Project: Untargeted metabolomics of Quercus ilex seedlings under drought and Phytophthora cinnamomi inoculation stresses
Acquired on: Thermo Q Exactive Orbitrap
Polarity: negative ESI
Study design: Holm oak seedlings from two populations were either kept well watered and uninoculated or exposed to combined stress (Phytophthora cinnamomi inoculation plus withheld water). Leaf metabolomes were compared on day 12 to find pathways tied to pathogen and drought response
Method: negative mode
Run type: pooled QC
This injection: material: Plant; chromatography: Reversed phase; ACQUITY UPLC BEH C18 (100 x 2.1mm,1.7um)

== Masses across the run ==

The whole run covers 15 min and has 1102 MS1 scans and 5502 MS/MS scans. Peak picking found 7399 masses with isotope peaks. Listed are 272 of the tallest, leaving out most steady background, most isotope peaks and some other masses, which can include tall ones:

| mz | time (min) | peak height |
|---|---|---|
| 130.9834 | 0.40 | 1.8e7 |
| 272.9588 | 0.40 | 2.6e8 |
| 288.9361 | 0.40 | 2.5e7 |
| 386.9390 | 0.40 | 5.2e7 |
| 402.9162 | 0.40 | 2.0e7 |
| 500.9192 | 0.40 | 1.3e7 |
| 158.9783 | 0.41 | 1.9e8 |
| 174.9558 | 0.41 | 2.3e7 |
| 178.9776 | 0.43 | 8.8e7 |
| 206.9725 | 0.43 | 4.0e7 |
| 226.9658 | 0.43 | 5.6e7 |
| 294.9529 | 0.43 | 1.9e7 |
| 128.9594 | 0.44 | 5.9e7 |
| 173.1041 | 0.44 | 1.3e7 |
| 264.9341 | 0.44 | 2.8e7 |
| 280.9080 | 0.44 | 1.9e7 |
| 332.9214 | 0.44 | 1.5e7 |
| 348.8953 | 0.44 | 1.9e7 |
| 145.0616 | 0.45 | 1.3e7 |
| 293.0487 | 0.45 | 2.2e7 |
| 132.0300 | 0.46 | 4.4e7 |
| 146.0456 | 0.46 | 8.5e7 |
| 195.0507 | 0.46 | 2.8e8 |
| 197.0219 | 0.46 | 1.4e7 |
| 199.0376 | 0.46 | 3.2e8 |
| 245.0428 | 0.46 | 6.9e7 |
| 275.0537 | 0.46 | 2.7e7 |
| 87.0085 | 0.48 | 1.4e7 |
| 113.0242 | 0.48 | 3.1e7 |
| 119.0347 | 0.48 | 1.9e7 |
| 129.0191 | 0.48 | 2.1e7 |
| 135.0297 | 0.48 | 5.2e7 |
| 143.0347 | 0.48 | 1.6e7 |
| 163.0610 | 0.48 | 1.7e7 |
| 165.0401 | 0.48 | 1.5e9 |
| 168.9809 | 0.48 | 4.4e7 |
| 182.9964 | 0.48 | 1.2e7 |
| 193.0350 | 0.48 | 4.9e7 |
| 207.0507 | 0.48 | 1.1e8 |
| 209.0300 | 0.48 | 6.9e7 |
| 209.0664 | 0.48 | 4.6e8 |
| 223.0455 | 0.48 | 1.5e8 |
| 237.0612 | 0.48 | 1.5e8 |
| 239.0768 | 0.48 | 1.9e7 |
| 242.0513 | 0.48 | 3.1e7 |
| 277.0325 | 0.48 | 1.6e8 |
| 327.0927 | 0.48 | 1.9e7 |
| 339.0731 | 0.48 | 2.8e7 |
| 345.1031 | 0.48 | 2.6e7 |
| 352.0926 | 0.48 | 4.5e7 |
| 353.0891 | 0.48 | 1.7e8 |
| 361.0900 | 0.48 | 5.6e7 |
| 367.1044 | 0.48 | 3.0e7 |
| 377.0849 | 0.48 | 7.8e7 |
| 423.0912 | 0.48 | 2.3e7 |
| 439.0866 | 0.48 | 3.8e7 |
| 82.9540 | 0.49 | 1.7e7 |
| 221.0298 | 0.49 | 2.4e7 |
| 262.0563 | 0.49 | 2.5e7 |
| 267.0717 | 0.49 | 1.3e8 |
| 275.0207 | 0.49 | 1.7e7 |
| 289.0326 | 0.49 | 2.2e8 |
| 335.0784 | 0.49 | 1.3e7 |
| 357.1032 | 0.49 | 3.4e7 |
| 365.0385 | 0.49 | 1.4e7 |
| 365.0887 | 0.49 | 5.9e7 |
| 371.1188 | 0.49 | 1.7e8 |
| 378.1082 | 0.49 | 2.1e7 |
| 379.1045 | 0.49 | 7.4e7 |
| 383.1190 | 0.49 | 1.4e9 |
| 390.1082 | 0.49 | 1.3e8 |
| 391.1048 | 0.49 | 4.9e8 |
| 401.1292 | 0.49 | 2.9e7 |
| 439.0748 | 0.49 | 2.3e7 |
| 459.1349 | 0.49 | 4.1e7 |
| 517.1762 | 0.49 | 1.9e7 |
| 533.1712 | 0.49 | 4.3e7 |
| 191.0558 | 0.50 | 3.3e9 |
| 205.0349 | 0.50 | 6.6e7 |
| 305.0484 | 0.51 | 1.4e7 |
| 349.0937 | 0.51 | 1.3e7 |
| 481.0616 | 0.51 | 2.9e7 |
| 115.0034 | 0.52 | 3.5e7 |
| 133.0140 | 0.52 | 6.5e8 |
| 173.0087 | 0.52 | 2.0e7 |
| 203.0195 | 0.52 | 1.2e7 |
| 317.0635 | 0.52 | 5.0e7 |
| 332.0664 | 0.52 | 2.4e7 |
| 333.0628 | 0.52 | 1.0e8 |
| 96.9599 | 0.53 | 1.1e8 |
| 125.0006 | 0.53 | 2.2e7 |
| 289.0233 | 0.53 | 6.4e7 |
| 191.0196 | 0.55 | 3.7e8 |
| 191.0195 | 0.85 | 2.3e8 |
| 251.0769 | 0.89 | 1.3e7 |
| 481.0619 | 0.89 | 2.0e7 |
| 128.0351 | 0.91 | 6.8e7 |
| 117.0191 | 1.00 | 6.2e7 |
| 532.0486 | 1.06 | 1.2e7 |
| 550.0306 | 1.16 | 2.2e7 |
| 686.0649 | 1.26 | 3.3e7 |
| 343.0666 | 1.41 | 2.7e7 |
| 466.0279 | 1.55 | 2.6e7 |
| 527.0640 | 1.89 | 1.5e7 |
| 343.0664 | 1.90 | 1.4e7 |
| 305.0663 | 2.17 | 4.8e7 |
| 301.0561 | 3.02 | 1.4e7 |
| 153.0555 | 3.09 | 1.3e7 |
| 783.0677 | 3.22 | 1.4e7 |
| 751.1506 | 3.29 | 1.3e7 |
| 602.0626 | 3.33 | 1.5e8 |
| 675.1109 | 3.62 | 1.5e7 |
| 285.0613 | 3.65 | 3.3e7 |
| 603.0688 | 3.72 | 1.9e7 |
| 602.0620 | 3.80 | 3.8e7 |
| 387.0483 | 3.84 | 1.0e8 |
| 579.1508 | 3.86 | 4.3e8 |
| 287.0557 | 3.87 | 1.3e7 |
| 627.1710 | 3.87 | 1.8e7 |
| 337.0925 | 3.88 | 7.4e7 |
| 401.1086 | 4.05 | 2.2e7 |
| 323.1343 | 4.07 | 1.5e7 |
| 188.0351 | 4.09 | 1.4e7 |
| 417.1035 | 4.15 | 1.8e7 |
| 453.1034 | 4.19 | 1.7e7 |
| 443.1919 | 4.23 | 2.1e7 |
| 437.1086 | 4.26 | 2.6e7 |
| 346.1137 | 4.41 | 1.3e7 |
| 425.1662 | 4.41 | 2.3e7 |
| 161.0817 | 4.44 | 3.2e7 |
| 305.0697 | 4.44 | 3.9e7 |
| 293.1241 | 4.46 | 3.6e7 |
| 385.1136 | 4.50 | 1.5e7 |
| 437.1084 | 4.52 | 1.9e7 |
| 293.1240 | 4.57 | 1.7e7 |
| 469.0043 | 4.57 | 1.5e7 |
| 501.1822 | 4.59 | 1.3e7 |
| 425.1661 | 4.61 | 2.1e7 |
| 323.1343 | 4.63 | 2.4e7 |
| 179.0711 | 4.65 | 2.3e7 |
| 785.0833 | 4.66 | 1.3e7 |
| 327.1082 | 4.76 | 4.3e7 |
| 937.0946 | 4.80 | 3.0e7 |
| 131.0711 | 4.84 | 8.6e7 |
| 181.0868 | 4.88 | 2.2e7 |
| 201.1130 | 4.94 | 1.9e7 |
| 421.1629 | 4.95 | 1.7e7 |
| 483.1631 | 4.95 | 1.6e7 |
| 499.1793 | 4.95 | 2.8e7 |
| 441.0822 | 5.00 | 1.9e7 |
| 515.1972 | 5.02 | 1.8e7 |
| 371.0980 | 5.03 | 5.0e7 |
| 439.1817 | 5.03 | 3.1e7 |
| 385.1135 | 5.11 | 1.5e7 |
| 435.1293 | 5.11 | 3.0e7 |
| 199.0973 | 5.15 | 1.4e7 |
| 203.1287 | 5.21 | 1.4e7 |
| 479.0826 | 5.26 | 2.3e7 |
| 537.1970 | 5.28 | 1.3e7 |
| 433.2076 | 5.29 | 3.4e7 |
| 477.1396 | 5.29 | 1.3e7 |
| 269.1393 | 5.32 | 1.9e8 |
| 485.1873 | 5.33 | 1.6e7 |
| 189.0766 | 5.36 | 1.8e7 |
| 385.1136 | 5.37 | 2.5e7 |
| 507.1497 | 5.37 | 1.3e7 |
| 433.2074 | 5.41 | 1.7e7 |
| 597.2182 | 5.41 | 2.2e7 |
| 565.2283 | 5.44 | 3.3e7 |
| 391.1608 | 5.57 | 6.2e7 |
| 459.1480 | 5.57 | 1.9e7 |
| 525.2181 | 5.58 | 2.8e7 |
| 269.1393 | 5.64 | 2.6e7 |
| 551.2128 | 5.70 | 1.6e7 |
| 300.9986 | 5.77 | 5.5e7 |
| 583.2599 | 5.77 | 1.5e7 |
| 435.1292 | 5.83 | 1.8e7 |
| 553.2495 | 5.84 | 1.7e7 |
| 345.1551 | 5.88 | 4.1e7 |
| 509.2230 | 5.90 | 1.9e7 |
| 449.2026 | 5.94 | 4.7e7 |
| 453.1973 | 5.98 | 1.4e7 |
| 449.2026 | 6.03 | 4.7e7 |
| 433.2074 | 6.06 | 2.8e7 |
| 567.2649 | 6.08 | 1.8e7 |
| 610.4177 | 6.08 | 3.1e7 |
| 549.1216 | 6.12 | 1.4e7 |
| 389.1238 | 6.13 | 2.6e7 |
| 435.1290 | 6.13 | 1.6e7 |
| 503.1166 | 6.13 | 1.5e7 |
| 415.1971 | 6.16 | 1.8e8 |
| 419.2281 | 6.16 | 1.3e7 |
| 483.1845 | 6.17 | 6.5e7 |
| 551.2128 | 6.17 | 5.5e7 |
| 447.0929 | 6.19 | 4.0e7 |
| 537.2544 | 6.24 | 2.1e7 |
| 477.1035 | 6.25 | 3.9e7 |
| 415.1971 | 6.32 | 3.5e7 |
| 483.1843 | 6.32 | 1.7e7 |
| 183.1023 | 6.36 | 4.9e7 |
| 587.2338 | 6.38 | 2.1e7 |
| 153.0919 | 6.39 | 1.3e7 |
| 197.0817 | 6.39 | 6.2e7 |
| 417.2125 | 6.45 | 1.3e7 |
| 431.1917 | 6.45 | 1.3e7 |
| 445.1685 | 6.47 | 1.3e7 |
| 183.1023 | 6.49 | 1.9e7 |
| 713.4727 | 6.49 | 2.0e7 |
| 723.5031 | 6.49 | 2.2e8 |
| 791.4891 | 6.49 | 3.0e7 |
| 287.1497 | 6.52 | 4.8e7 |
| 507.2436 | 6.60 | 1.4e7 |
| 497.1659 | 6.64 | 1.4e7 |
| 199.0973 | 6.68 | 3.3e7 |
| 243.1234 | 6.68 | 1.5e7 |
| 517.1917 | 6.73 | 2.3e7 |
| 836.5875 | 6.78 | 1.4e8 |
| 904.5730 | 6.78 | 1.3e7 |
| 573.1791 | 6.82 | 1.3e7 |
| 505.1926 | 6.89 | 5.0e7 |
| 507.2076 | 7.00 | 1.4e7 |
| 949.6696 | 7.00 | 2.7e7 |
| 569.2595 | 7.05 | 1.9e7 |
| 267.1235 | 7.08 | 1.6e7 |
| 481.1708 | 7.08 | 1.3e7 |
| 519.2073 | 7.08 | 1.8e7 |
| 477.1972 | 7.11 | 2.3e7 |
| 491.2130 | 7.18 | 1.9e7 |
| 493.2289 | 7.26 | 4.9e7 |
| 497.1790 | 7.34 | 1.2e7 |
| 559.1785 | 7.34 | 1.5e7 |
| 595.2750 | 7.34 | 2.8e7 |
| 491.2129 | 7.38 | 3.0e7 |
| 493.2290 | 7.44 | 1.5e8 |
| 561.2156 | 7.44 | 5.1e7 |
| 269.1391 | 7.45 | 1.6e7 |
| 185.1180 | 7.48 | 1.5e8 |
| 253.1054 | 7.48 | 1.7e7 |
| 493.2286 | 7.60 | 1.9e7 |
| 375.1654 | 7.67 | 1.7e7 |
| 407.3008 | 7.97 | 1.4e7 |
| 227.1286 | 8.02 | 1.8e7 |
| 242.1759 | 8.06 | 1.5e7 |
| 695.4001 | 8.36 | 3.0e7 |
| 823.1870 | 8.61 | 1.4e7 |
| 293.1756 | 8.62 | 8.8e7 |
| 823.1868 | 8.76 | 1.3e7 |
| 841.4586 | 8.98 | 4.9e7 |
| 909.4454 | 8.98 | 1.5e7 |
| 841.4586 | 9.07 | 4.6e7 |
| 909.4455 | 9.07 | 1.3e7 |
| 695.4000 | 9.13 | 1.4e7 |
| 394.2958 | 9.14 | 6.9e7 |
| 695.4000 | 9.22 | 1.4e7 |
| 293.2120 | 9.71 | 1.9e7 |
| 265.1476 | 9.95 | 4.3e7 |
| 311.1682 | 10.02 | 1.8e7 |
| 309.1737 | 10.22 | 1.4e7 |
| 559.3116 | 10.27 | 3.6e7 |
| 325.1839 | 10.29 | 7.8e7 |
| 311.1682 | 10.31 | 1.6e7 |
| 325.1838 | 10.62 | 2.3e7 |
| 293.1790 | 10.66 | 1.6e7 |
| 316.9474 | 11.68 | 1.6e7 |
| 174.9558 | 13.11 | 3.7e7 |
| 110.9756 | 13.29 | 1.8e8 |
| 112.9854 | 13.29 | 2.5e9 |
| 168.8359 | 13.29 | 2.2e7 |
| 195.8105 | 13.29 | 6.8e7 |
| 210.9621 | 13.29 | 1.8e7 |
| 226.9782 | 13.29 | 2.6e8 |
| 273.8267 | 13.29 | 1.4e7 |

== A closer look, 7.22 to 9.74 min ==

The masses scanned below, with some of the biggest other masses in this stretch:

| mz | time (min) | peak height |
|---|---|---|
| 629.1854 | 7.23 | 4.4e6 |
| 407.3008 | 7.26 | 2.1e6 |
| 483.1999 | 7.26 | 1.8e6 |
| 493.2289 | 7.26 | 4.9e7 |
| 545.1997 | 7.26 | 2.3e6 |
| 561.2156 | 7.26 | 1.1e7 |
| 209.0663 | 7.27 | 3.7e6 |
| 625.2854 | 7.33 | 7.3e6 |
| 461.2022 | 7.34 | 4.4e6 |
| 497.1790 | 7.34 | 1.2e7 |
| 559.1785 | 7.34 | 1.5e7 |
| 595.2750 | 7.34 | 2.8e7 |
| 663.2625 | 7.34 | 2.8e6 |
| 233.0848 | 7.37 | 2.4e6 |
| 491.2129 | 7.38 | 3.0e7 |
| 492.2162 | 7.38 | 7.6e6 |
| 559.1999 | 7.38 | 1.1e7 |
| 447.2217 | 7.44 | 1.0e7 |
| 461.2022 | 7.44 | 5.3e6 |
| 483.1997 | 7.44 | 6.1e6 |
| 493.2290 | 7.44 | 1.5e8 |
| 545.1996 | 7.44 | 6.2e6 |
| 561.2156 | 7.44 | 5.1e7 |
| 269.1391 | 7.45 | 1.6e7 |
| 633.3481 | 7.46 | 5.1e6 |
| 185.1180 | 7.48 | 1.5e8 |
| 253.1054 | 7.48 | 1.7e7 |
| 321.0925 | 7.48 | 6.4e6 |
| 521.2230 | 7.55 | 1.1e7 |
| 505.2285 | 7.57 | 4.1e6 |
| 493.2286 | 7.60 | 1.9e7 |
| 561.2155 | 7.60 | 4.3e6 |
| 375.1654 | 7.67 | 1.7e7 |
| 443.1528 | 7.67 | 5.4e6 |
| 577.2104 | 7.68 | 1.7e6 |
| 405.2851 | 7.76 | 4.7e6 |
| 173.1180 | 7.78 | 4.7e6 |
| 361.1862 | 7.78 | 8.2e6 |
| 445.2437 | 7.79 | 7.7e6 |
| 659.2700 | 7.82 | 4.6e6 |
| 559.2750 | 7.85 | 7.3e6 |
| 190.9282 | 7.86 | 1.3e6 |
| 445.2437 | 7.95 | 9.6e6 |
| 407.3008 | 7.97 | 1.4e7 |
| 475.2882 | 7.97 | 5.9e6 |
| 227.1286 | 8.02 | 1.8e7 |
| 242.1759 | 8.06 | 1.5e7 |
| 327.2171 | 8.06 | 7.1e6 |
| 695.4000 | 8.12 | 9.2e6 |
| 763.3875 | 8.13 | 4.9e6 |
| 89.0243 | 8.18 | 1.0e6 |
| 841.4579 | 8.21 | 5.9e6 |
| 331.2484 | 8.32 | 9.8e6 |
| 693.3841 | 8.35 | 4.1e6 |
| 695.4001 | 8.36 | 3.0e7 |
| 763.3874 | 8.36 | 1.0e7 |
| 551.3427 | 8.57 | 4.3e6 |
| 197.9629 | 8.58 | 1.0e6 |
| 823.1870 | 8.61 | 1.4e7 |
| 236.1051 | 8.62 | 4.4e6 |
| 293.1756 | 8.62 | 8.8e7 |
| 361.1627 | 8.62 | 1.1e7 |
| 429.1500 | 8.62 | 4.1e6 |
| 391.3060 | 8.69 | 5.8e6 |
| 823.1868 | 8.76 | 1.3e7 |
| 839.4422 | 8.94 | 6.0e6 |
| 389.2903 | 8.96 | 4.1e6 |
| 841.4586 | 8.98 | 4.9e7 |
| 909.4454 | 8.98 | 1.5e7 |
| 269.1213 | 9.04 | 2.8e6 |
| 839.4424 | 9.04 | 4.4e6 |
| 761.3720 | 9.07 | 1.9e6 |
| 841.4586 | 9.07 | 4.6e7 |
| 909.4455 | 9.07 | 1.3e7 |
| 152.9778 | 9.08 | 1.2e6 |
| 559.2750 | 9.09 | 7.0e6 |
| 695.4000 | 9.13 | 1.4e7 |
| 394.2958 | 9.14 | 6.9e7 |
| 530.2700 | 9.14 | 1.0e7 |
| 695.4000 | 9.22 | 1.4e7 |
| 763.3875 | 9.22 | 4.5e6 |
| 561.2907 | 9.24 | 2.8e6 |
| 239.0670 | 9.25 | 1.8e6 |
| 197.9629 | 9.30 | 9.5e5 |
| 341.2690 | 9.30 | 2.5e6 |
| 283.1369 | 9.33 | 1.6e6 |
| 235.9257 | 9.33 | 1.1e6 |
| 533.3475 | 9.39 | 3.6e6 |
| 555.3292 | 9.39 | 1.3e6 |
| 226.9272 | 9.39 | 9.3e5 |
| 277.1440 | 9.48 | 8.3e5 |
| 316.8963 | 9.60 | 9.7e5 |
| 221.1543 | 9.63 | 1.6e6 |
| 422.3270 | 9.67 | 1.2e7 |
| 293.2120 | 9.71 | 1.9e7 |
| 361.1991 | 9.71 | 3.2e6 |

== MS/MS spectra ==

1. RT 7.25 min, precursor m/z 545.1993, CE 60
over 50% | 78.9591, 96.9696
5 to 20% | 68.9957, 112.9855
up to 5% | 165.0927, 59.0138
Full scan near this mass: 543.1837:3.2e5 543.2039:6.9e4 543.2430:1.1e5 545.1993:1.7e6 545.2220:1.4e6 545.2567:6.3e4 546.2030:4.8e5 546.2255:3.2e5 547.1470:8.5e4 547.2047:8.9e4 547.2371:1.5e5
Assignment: Ion formula C26H34NaO11-; adduct and structure open. Another ion of the same compound would help confirm this. Some main peaks are unassigned, so the spectrum may be mixed.

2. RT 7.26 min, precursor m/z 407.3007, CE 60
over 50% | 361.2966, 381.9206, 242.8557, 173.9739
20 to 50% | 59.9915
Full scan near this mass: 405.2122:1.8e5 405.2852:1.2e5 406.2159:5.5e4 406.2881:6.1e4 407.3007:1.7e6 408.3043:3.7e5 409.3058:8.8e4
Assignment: Ion formula probably C21H43O7-. Some main peaks are unassigned, so the spectrum may be mixed.

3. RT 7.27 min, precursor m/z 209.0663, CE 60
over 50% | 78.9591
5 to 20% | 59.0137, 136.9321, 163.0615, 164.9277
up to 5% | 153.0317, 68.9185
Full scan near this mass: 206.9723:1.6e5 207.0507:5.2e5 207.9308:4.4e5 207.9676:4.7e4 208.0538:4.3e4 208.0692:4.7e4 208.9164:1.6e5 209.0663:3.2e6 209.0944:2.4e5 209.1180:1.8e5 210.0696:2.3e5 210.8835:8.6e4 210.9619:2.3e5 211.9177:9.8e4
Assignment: Ion formula probably C7H13O7-. Some main peaks are unassigned, so the spectrum may be mixed.

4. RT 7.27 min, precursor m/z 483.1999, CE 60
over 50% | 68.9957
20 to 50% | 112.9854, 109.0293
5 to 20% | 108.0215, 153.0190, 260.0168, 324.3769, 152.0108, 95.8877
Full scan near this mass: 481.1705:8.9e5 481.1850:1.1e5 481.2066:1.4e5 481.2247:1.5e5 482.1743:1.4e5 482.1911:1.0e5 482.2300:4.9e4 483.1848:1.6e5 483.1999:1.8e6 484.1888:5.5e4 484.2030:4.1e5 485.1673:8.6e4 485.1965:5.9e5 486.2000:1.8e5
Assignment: Ion formula probably C21H36ClO10-. Another ion of the same compound would help confirm this. Some main peaks are unassigned, so the spectrum may be mixed.

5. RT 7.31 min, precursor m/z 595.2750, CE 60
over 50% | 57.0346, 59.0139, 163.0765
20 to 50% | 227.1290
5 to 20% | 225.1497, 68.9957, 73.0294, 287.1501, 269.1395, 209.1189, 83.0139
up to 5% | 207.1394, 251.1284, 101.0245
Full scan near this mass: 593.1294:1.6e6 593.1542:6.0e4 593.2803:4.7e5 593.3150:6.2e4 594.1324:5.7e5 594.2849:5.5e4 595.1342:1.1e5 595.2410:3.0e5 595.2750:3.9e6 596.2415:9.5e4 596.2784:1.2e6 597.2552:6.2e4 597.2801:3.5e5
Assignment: Ion C30H43O12-, likely [M-H]- of C30H44O12; structure open. (p = 0.84).
Assigned peaks: 57.0346 C3H5O- | 59.0139 C2H3O2- | 73.0294 C3H5O2- | 83.0139 C4H3O2- | 163.0765 C10H11O2- | 207.1394 C13H19O2- | 209.1189 C12H17O3- | 225.1497 C13H21O3- | 227.1290 C12H19O4- | 269.1395 C14H21O5- | 287.1501 C14H23O6-

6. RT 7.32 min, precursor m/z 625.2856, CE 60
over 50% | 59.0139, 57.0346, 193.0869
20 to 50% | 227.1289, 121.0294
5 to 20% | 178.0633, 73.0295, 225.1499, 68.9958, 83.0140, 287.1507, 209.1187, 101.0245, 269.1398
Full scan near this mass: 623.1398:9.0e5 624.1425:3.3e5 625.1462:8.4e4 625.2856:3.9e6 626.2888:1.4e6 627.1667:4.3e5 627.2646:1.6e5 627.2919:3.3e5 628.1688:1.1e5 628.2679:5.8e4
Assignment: Ion formula probably C31H45O13-. (p = 0.81).
Assigned peaks: 57.0346 C3H5O- | 59.0139 C2H3O2- | 73.0295 C3H5O2- | 83.0140 C4H3O2- | 101.0245 C4H5O3- | 121.0294 C7H5O2- | 178.0633 C10H10O3-• | 193.0869 C11H13O3- | 209.1187 C12H17O3- | 225.1499 C13H21O3- | 227.1289 C12H19O4- | 269.1398 C14H21O5- | 287.1507 C14H23O6-

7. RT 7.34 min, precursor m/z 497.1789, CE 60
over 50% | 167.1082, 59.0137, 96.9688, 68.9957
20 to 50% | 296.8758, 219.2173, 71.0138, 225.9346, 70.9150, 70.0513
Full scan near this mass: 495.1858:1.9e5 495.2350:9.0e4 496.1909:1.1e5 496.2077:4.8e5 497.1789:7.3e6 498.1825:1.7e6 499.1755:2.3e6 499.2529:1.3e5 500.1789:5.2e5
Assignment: Ion C21H34ClO11-, likely [M+Cl]- of C21H34O11; structure open. Another ion of the same compound would help confirm this. (p = 0.91).
Assigned peaks: 59.0137 C2H3O2- | 71.0138 C3H3O2- | 96.9688 CH2ClO3- | 167.1082 C10H15O2-

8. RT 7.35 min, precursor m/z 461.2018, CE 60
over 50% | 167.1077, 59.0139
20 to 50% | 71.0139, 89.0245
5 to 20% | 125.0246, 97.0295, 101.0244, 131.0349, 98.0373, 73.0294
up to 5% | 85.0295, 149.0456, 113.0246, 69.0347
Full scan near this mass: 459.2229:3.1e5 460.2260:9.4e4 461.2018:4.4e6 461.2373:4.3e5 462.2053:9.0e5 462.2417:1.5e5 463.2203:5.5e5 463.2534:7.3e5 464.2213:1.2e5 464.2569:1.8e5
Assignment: Appears at about the same time as scan 7, and together they fit one molecule, C21H34O11, as [M+Cl]- there and [M-H]- here. That would make the ion C21H33O11-.
Assigned peaks: 59.0139 C2H3O2- | 69.0347 C4H5O- | 71.0139 C3H3O2- | 73.0294 C3H5O2- | 85.0295 C4H5O2- | 89.0245 C3H5O3- | 97.0295 C5H5O2- | 101.0244 C4H5O3- | 113.0246 C5H5O3- | 125.0246 C6H5O3- | 131.0349 C5H7O4- | 167.1077 C10H15O2-

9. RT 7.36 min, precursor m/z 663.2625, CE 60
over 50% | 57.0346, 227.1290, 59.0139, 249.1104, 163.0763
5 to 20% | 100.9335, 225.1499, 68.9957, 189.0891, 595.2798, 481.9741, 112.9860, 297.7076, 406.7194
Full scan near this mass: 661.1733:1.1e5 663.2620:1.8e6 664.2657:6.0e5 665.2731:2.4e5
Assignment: Comes out with scan 5, and the two masses fit one molecule, C30H44O12, as [M-H]- there and [M-H+HCOONa]- here. The ion is then C31H44NaO14-.
Assigned peaks: 57.0346 C3H5O- | 59.0139 C2H3O2- | 68.9957 CH2NaO2- | 112.9860 C2H2NaO4- | 163.0763 C10H11O2- | 189.0891 C10H14NaO2- | 225.1499 C13H21O3- | 227.1290 C12H19O4- | 249.1104 C12H18NaO4-

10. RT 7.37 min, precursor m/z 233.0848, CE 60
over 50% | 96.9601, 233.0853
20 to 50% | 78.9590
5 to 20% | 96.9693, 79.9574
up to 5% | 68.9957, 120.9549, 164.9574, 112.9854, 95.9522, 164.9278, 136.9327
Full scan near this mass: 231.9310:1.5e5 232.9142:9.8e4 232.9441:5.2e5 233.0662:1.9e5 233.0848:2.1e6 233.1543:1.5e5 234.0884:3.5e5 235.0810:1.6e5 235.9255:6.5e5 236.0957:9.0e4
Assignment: Ion C10H17O4S-, likely [M-H]- of C10H18O4S; structure open. (p = 0.98).
Assigned peaks: 96.9601 HO4S- | 233.0853 precursor

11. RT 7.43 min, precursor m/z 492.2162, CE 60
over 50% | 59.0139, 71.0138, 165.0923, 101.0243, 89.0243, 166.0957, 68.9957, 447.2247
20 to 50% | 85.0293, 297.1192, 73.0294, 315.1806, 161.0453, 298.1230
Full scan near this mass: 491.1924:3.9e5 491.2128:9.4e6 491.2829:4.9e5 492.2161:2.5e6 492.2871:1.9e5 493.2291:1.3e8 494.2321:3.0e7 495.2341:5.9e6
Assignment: Ion C22H35O12-, likely [M-H]- of C22H36O12; structure open. What was isolated is the M+1 isotope of that ion. (p = 0.84)

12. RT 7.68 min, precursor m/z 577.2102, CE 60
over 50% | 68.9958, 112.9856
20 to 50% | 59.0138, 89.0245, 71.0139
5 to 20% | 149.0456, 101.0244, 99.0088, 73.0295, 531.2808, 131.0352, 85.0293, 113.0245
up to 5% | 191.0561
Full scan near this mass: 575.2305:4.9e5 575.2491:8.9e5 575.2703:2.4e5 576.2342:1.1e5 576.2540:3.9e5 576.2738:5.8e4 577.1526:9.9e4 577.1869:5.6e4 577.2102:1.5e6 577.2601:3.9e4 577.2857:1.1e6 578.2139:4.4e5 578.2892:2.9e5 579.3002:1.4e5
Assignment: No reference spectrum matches. No formula scored well. Fragments with one fitting formula: 149.0456 C5H9O5-, 131.0352 C5H7O4-, 113.0245 C5H5O3-, 101.0244 C4H5O3-, 99.0088 C4H3O3-, 89.0245 C3H5O3-, 85.0293 C4H5O2-, 73.0295 C3H5O2-, 71.0139 C3H3O2-, 59.0138 C2H3O2-. Commonly read as 89.0245 (lactate), though other structures fit.

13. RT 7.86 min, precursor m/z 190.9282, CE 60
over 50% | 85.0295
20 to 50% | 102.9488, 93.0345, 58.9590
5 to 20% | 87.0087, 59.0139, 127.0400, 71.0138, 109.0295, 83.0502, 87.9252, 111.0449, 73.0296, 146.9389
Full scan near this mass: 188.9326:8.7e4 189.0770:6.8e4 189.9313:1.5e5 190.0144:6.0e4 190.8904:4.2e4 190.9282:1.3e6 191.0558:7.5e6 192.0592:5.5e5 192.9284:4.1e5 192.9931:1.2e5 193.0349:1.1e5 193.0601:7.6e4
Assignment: Likely inorganic or metal-containing ion. This scan alone may not settle the call. (p = 0.78) The spectrum may be mixed.

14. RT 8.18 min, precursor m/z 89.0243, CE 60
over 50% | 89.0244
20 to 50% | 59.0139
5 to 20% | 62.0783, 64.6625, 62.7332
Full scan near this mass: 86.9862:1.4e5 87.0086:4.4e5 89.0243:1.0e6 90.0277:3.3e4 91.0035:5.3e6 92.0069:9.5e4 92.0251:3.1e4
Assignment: Ion C3H5O3-, likely [M-H]- of C3H6O3; structure open. This scan alone may not settle the call. (p = 0.90).
Assigned peaks: 59.0139 C2H3O2- | 89.0244 precursor
Chance of each structure for C3H6O3 [M-H]-: 0.31 Dihydroxyacetone, O=C(CO)CO | 0.08 2-methyloxirane-2,3-diol, CC1(O)OC1O | 0.07 3-hydroxypropionic acid, O=C(O)CCO | 0.54 other

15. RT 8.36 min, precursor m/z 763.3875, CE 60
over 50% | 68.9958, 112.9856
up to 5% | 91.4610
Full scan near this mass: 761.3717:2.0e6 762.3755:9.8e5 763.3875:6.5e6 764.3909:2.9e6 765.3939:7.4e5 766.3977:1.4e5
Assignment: Ion formula C38H60NaO14-; adduct and structure open. Another ion of the same compound would help confirm this. (p = 0.90).
Assigned peaks: 68.9958 CH2NaO2- | 112.9856 C2H2NaO4-

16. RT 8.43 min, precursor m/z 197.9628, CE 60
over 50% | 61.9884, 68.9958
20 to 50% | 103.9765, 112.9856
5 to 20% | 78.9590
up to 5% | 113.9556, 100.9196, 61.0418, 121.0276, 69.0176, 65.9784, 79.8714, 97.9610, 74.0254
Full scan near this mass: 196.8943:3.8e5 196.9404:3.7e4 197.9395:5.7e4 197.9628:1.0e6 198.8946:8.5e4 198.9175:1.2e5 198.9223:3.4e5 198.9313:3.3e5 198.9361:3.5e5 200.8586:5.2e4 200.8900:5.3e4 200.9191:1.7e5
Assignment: Likely salt cluster ion: C2NO5F3Na-. (p = 0.97)

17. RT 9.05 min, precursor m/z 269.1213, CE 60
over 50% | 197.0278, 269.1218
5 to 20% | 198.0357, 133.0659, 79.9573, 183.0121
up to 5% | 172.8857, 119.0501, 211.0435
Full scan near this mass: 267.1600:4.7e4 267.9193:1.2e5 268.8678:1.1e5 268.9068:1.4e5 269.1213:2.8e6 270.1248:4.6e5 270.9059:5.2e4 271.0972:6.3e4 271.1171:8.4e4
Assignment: Ion C14H21O3S-, likely [M-H]- of C14H22O3S; structure open. (p = 1.00).
Assigned peaks: 133.0659 C9H9O- | 183.0121 C8H7O3S- | 197.0278 C9H9O3S- | 198.0357 C9H10O3S-• | 269.1218 precursor
Chance of each structure for C14H22O3S [M-H]-: 0.19 4-(2,4,4-trimethylpentan-2-yl)benzenesulfonic acid, CC(C)(C)CC(C)(C)c1ccc(S(=O)(=O)O)cc1 | 0.13 4-(2-methylheptan-2-yl)benzenesulfonic acid, CCCCCC(C)(C)c1ccc(S(=O)(=O)O)cc1 | 0.68 other

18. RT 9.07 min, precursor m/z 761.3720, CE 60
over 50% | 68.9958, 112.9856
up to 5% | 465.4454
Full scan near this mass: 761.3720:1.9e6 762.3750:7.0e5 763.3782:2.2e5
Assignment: Ion formula probably C38H58NaO14-. Another ion of the same compound would help confirm this. (p = 0.71).
Assigned peaks: 68.9958 CH2NaO2- | 112.9856 C2H2NaO4-

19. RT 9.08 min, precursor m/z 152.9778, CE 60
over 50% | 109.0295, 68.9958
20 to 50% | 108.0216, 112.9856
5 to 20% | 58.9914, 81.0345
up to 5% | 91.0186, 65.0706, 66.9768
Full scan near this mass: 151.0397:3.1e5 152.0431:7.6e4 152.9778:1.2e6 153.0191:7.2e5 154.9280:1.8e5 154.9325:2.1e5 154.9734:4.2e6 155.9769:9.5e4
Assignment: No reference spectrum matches. No formula scored well.

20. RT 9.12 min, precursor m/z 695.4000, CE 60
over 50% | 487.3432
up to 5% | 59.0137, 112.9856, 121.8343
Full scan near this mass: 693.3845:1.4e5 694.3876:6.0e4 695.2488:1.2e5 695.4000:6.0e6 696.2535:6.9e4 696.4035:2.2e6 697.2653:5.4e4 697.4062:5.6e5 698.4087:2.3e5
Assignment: Ion C37H59O12-, likely [M+HCOO]- of C36H58O10; structure open. (p = 0.98).
Assigned peaks: 487.3432 C30H47O5-
Chance of each structure for C36H58O10 [M+HCOO]-: 0.19 Pedunculoside, CC1CCC2(C(=O)OC3OC(CO)C(O)C(O)C3O)CCC3(C)C(=CCC4C5(C)CCC(O)C(C)(CO)C5CCC43C)C2C1(C)O | 0.09 Rosamultin, CC1CCC2(C(=O)OC3OC(CO)C(O)C(O)C3O)CCC3(C)C(=CCC4C5(C)CC(O)C(O)C(C)(C)C5CCC43C)C2C1(C)O | 0.72 other

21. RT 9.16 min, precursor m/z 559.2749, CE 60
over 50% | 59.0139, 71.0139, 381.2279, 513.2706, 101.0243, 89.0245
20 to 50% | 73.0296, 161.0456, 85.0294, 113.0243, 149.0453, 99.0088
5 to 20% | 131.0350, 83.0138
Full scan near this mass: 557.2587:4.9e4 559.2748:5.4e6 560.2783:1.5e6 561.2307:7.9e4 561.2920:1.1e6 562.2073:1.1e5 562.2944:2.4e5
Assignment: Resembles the [M+HCOO]- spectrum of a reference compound (CC1(C)C2CC=C(COC3OC(COC4OCC(O)(CO)C4O)C(O)C(O)C3O)C1C2, m/z 491.2134); the precursor differs by +C5H8. That gives C26H42O10 ([M+HCOO]-). The link is tentative.
Assigned peaks: 59.0139 C2H3O2- | 71.0139 C3H3O2- | 73.0296 C3H5O2- | 83.0138 C4H3O2- | 85.0294 C4H5O2- | 89.0245 C3H5O3- | 99.0088 C4H3O3- | 101.0243 C4H5O3- | 113.0243 C5H5O3- | 131.0350 C5H7O4- | 149.0453 C5H9O5- | 161.0456 C6H9O5- | 381.2279 C21H33O6- | 513.2706 C26H41O10-

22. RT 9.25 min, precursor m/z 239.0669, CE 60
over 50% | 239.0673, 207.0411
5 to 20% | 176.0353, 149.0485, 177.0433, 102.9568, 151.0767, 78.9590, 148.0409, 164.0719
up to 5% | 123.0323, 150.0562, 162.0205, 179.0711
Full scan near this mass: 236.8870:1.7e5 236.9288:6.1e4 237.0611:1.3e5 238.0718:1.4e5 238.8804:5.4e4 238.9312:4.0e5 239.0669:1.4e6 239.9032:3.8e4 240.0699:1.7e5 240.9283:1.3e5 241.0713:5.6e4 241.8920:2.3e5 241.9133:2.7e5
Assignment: Ion C10H11N2O5-, likely [M-H]- of C10H12N2O5; structure open. (p = 1.00).
Assigned peaks: 148.0409 C8H6NO2- | 149.0485 C8H7NO2-• | 150.0562 C8H8NO2- | 151.0767 C9H11O2- | 164.0719 C9H10NO2- | 176.0353 C9H6NO3- | 177.0433 C9H7NO3-• | 207.0411 C9H7N2O4- | 239.0673 precursor
Chance of each structure for C10H12N2O5 [M-H]-: 0.22 Dinoterb, CC(C)(C)c1cc([N+](=O)[O-])cc([N+](=O)[O-])c1O | 0.04 4-tert-butyl-2,6-dinitrophenol, CC(C)(C)c1cc([N+](=O)[O-])c(O)c([N+](=O)[O-])c1 | 0.74 other

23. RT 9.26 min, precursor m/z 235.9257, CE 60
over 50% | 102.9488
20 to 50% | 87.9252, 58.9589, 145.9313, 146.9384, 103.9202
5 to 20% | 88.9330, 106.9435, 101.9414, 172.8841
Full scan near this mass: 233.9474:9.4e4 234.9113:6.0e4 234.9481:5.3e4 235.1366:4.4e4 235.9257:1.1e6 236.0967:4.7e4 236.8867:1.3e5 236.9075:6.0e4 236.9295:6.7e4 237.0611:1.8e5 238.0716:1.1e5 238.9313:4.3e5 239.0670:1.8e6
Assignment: Likely inorganic or metal-containing ion. (p = 0.80)

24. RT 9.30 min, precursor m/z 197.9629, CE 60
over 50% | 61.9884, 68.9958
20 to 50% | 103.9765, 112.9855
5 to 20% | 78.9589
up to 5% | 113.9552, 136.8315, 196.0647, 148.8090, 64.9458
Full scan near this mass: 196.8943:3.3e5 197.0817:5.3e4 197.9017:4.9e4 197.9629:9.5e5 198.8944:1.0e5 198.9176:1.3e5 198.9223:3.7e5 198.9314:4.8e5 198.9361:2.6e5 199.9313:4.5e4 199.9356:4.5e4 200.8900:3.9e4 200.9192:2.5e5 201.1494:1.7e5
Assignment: Likely salt cluster ion: C2NO5F3Na-. (p = 0.97)

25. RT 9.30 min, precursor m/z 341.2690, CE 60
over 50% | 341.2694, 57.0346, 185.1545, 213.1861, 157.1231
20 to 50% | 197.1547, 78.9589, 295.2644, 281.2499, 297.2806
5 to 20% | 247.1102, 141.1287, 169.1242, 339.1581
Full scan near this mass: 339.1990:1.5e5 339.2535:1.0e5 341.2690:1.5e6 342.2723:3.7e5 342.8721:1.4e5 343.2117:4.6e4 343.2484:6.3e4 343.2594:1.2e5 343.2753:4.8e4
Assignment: Ion formula C20H37O4-; adduct and structure open. (p = 0.99).
Assigned peaks: 57.0346 C3H5O- | 141.1287 C9H17O- | 157.1231 C9H17O2- | 169.1242 C10H17O2- | 185.1545 C11H21O2- | 197.1547 C12H21O2- | 213.1861 C13H25O2- | 295.2644 C19H35O2- | 297.2806 C19H37O2- | 341.2694 precursor

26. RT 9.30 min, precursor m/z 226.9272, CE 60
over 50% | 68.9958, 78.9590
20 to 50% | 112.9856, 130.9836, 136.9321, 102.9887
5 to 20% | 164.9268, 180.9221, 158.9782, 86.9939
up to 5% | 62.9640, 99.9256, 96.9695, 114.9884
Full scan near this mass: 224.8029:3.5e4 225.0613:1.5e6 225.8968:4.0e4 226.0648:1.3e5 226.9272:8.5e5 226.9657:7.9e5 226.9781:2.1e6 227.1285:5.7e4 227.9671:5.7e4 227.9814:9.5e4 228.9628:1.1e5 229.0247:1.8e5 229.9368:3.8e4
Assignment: Likely inorganic or metal-containing ion. (p = 0.80) The spectrum may be mixed.

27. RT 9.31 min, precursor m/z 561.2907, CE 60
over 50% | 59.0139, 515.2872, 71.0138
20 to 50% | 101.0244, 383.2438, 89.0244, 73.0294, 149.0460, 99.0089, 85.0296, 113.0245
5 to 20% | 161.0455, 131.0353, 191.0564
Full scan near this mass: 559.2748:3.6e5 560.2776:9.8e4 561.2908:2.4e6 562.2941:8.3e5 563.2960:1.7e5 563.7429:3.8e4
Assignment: Ion formula C27H45O12-; adduct and structure open. (p = 1.00).
Assigned peaks: 59.0139 C2H3O2- | 71.0138 C3H3O2- | 73.0294 C3H5O2- | 85.0296 C4H5O2- | 89.0244 C3H5O3- | 99.0089 C4H3O3- | 101.0244 C4H5O3- | 113.0245 C5H5O3- | 131.0353 C5H7O4- | 149.0460 C5H9O5- | 161.0455 C6H9O5- | 191.0564 C7H11O6- | 383.2438 C21H35O6- | 515.2872 C26H43O10-

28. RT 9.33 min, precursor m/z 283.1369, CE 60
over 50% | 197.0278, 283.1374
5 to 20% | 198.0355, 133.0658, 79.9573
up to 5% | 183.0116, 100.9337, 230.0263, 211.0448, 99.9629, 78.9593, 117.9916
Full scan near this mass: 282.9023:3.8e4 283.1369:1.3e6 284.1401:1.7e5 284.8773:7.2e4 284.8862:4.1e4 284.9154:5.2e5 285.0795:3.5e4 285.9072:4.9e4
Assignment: Ion C15H23O3S-, likely [M-H]- of C15H24O3S; structure open. (p = 1.00). Likely class: Benzene and substituted derivatives.
Assigned peaks: 133.0658 C9H9O- | 197.0278 C9H9O3S- | 198.0355 C9H10O3S-• | 283.1374 precursor
Chance of each structure for C15H24O3S [M-H]-: 0.17 CCCCCCC(C)(C)c1ccc(S(=O)(=O)O)cc1 (in silico) | 0.83 other

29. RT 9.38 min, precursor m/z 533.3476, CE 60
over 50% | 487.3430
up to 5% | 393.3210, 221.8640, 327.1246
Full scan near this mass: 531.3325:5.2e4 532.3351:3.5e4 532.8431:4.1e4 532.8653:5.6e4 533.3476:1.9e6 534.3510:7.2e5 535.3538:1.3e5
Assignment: Ion formula C31H49O7-; adduct and structure open. (p = 1.00). Likely class: Prenol lipids.
Assigned peaks: 487.3430 C30H47O5-

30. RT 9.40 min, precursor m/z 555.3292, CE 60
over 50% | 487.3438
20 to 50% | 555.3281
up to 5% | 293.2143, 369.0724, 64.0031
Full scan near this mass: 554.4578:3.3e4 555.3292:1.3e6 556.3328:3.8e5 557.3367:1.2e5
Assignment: Ion formula C31H48NaO7-; adduct and structure open. Another ion of the same compound would help confirm this. (p = 0.97).
Assigned peaks: 487.3438 C30H47O5- | 555.3281 precursor

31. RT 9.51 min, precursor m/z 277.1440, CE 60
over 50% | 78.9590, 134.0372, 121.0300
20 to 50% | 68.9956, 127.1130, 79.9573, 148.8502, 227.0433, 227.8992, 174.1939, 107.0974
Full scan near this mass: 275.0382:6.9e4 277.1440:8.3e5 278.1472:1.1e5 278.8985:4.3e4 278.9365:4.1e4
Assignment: Ion formula C16H21O4-; adduct and structure open. Some main peaks are unassigned, so the spectrum may be mixed.

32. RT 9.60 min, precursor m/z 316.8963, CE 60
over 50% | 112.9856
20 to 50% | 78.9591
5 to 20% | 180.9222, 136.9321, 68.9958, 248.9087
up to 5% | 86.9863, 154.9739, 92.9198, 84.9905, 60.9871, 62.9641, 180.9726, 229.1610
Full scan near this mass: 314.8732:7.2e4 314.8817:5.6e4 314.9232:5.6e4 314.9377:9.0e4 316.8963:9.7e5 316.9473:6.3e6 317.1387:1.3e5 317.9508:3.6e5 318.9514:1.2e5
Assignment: Likely inorganic or metal-containing ion. (p = 0.80) The spectrum may be mixed.

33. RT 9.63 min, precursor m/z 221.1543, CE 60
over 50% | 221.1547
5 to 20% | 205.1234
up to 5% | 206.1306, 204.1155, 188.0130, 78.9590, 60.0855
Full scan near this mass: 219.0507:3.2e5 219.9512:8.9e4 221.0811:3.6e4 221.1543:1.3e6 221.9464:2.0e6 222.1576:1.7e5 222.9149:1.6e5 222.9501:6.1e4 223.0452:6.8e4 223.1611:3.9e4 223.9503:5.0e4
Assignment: Ion C14H21O2-, likely [M-H]- of C14H22O2; structure open. (p = 0.95).
Assigned peaks: 205.1234 C13H17O2- | 206.1306 C13H18O2-• | 221.1547 precursor
Chance of each structure for C14H22O2 [M-H]-: 0.21 2,5-Di-tert-butylhydroquinone, CC(C)(C)c1cc(O)c(C(C)(C)C)cc1O | 0.09 2,6-Di-tert-butylhydroquinone, CC(C)(C)c1cc(O)cc(C(C)(C)C)c1O | 0.70 other

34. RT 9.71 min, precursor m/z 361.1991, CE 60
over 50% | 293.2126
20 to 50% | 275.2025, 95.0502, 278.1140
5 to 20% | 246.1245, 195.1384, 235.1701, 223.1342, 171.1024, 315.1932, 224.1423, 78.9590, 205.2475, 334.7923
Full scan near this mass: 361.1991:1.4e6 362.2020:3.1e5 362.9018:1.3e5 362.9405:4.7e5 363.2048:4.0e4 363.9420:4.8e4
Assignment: Ion formula C19H30NaO5-; adduct and structure open. Another ion of the same compound would help confirm this. (p = 0.94).
Assigned peaks: 95.0502 C6H7O- | 171.1024 C9H15O3- | 195.1384 C12H19O2- | 223.1342 C13H19O3- | 235.1701 C15H23O2- | 246.1245 C13H19NaO3-• | 275.2025 C18H27O2- | 278.1140 C13H19NaO5-• | 293.2126 C18H29O3- | 315.1932 C18H28NaO3-

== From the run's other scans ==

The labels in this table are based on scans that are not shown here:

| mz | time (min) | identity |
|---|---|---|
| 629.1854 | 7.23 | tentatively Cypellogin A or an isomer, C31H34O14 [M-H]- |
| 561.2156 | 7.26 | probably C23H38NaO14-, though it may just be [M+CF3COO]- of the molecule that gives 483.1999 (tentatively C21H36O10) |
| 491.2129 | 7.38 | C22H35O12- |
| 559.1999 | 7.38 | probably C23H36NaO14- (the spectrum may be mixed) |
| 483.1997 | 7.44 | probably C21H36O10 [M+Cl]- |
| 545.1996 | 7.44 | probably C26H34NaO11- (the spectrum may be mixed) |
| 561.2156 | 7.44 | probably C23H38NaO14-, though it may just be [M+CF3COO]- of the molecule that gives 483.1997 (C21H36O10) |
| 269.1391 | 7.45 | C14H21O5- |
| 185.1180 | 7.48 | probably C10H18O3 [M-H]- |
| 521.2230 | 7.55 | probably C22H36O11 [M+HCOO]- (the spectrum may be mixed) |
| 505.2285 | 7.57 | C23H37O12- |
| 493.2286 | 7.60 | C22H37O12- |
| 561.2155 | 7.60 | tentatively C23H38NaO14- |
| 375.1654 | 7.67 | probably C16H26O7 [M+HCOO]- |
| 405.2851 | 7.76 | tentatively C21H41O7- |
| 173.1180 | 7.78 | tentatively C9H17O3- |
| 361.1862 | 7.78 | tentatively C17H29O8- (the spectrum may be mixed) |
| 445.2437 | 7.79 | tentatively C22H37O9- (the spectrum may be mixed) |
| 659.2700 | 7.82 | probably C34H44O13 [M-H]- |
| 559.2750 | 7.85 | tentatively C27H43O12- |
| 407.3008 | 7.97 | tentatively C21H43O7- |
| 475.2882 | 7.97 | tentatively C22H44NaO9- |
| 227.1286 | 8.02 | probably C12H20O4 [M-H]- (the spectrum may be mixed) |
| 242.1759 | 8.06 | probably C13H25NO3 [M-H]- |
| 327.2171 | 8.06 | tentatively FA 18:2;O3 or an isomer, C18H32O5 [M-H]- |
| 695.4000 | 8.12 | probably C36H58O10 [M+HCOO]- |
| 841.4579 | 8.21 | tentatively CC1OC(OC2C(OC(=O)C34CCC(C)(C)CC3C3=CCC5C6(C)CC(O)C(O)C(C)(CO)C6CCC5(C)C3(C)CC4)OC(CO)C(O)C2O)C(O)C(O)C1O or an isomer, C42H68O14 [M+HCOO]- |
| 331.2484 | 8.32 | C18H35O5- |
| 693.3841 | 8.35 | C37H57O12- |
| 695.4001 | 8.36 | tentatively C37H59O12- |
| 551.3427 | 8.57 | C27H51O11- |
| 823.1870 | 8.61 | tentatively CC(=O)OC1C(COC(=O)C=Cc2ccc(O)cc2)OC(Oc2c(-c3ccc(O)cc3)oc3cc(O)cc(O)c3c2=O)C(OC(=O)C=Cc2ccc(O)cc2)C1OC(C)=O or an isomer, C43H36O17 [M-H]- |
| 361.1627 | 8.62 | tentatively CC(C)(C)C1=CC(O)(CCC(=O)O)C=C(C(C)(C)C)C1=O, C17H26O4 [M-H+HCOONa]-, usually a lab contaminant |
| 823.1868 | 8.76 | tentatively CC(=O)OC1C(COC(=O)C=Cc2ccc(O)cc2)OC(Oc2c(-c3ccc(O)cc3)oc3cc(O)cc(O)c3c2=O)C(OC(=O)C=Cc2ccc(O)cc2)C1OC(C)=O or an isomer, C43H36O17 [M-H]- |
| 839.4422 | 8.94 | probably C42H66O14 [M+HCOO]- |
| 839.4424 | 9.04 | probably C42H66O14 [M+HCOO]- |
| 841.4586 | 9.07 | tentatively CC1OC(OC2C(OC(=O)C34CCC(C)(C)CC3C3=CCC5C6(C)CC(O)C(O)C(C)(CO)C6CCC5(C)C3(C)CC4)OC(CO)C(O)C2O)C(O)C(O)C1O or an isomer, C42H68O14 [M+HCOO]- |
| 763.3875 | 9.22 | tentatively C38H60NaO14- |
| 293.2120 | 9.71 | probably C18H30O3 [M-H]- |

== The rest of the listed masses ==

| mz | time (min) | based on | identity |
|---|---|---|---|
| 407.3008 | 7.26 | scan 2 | tentatively C21H43O7- (the spectrum may be mixed) |
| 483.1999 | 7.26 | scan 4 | tentatively C21H36ClO10- (the spectrum may be mixed), which with 493.2289 fits [M+Cl]- of C21H36O10 |
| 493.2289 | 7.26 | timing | probably [M+HCOO]- of the molecule that gives 483.1999 (tentatively C21H36O10) |
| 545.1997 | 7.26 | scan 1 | probably C26H34NaO11- (the spectrum may be mixed) |
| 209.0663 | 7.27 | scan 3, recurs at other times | tentatively C7H13O7- (the spectrum may be mixed) (perhaps background, or a peak's tail) |
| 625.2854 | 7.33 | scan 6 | tentatively C31H45O13- |
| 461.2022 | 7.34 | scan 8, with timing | probably [M-H]- of the molecule that gives 497.1790 (C21H34O11) |
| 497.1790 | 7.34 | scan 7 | probably C21H34O11 [M+Cl]- |
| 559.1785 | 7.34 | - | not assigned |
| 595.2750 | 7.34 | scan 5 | probably C30H44O12 [M-H]- |
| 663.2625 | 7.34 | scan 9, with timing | probably [M-H+HCOONa]- of the molecule that gives 595.2750 (C30H44O12) |
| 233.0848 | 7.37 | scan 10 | probably C10H18O4S [M-H]- |
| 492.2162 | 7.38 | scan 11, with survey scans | probably an isotope peak of 491.2129 |
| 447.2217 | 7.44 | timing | probably [M-H]- of the molecule that gives 483.1997 (C21H36O10) |
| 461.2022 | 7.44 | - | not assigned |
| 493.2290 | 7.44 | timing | probably [M+HCOO]- of the molecule that gives 483.1997 (C21H36O10) |
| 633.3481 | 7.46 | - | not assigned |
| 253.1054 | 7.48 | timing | probably [M-H+HCOONa]- of the molecule that gives 185.1180 (C10H18O3) |
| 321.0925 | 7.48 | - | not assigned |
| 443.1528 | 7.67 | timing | probably [M+HCOO+HCOONa]- of the molecule that gives 375.1654 (C16H26O7) |
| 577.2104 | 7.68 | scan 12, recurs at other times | not assigned (perhaps background, or a peak's tail) |
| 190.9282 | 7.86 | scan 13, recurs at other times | probably an inorganic or metal-containing ion (perhaps background, or a peak's tail) |
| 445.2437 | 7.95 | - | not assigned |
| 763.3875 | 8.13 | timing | probably [M+HCOO+HCOONa]- of the molecule that gives 695.4000 (C36H58O10) |
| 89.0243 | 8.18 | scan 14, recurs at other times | probably C3H6O3 [M-H]- (perhaps background, or a peak's tail) |
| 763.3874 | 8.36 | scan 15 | probably C38H60NaO14- |
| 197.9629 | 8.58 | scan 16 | probably a salt cluster ion |
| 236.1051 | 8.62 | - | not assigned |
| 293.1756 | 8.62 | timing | probably [M-H]- of the molecule that gives 361.1627 (tentatively CC(C)(C)C1=CC(O)(CCC(=O)O)C=C(C(C)(C)C)C1=O), usually a lab contaminant |
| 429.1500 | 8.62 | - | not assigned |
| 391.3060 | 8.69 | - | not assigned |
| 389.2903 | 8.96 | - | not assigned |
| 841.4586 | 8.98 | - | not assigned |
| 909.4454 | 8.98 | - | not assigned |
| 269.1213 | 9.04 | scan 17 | probably C14H22O3S [M-H]- |
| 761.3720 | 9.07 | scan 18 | tentatively C38H58NaO14- |
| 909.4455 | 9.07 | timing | probably [M+HCOO+HCOONa]- of the molecule that gives 841.4586 (C42H68O14) |
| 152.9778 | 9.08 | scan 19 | not assigned |
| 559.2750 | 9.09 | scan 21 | probably C26H42O10 [M+HCOO]- |
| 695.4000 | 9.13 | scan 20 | probably C36H58O10 [M+HCOO]- |
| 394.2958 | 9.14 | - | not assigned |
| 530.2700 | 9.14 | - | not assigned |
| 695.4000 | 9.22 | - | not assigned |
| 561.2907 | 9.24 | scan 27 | C27H45O12- |
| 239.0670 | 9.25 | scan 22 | probably C10H12N2O5 [M-H]- |
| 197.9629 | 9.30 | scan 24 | probably a salt cluster ion |
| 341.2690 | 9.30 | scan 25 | C20H37O4- |
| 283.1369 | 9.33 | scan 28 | probably C15H24O3S [M-H]- |
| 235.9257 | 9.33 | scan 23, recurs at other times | probably an inorganic or metal-containing ion (perhaps background, or a peak's tail) |
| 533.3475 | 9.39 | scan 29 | C31H49O7- |
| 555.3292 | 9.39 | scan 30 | probably C31H48NaO7- |
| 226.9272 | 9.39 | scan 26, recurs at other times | probably an inorganic or metal-containing ion (perhaps background, or a peak's tail) |
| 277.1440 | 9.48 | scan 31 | probably C16H21O4- (the spectrum may be mixed) |
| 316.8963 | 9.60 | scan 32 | probably an inorganic or metal-containing ion |
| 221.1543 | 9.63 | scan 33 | probably C14H22O2 [M-H]- |
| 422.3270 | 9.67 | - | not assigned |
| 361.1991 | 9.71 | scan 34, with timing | probably [M-H+HCOONa]- of the molecule that gives 293.2120 (C18H30O3) |

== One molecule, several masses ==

- At 7.26 min, 2 masses probably come from one molecule, C21H36O10: 483.1999 [M+Cl]- and 493.2289 [M+HCOO]-.
- At 7.34 min, 2 masses probably come from one molecule, C30H44O12: 595.2750 [M-H]- and 663.2625 [M-H+HCOONa]-.
- At 7.34 min, 2 masses probably come from one molecule, C21H34O11: 497.1790 [M+Cl]- and 461.2022 [M-H]-.
- At 7.44 min, 3 masses probably come from one molecule, C21H36O10: 483.1997 [M+Cl]-, 447.2217 [M-H]- and 493.2290 [M+HCOO]-.
- At 7.48 min, 2 masses probably come from one molecule, C10H18O3: 185.1180 [M-H]- and 253.1054 [M-H+HCOONa]-.
- At 7.67 min, 2 masses probably come from one molecule, C16H26O7: 375.1654 [M+HCOO]- and 443.1528 [M+HCOO+HCOONa]-.
- At 8.12 min, 2 masses probably come from one molecule, C36H58O10: 695.4000 [M+HCOO]- and 763.3875 [M+HCOO+HCOONa]-.
- At 8.62 min, 2 masses probably come from one molecule, tentatively CC(C)(C)C1=CC(O)(CCC(=O)O)C=C(C(C)(C)C)C1=O (C17H26O4), usually a lab contaminant: 361.1627 [M-H+HCOONa]- and 293.1756 [M-H]-.
- At 9.07 min, 2 masses probably come from one molecule, tentatively CC1OC(OC2C(OC(=O)C34CCC(C)(C)CC3C3=CCC5C6(C)CC(O)C(O)C(C)(CO)C6CCC5(C)C3(C)CC4)OC(CO)C(O)C2O)C(O)C(O)C1O or an isomer (C42H68O14): 841.4586 [M+HCOO]- and 909.4455 [M+HCOO+HCOONa]-.
- At 9.71 min, 2 masses probably come from one molecule, C18H30O3: 293.2120 [M-H]- and 361.1991 [M-H+HCOONa]-.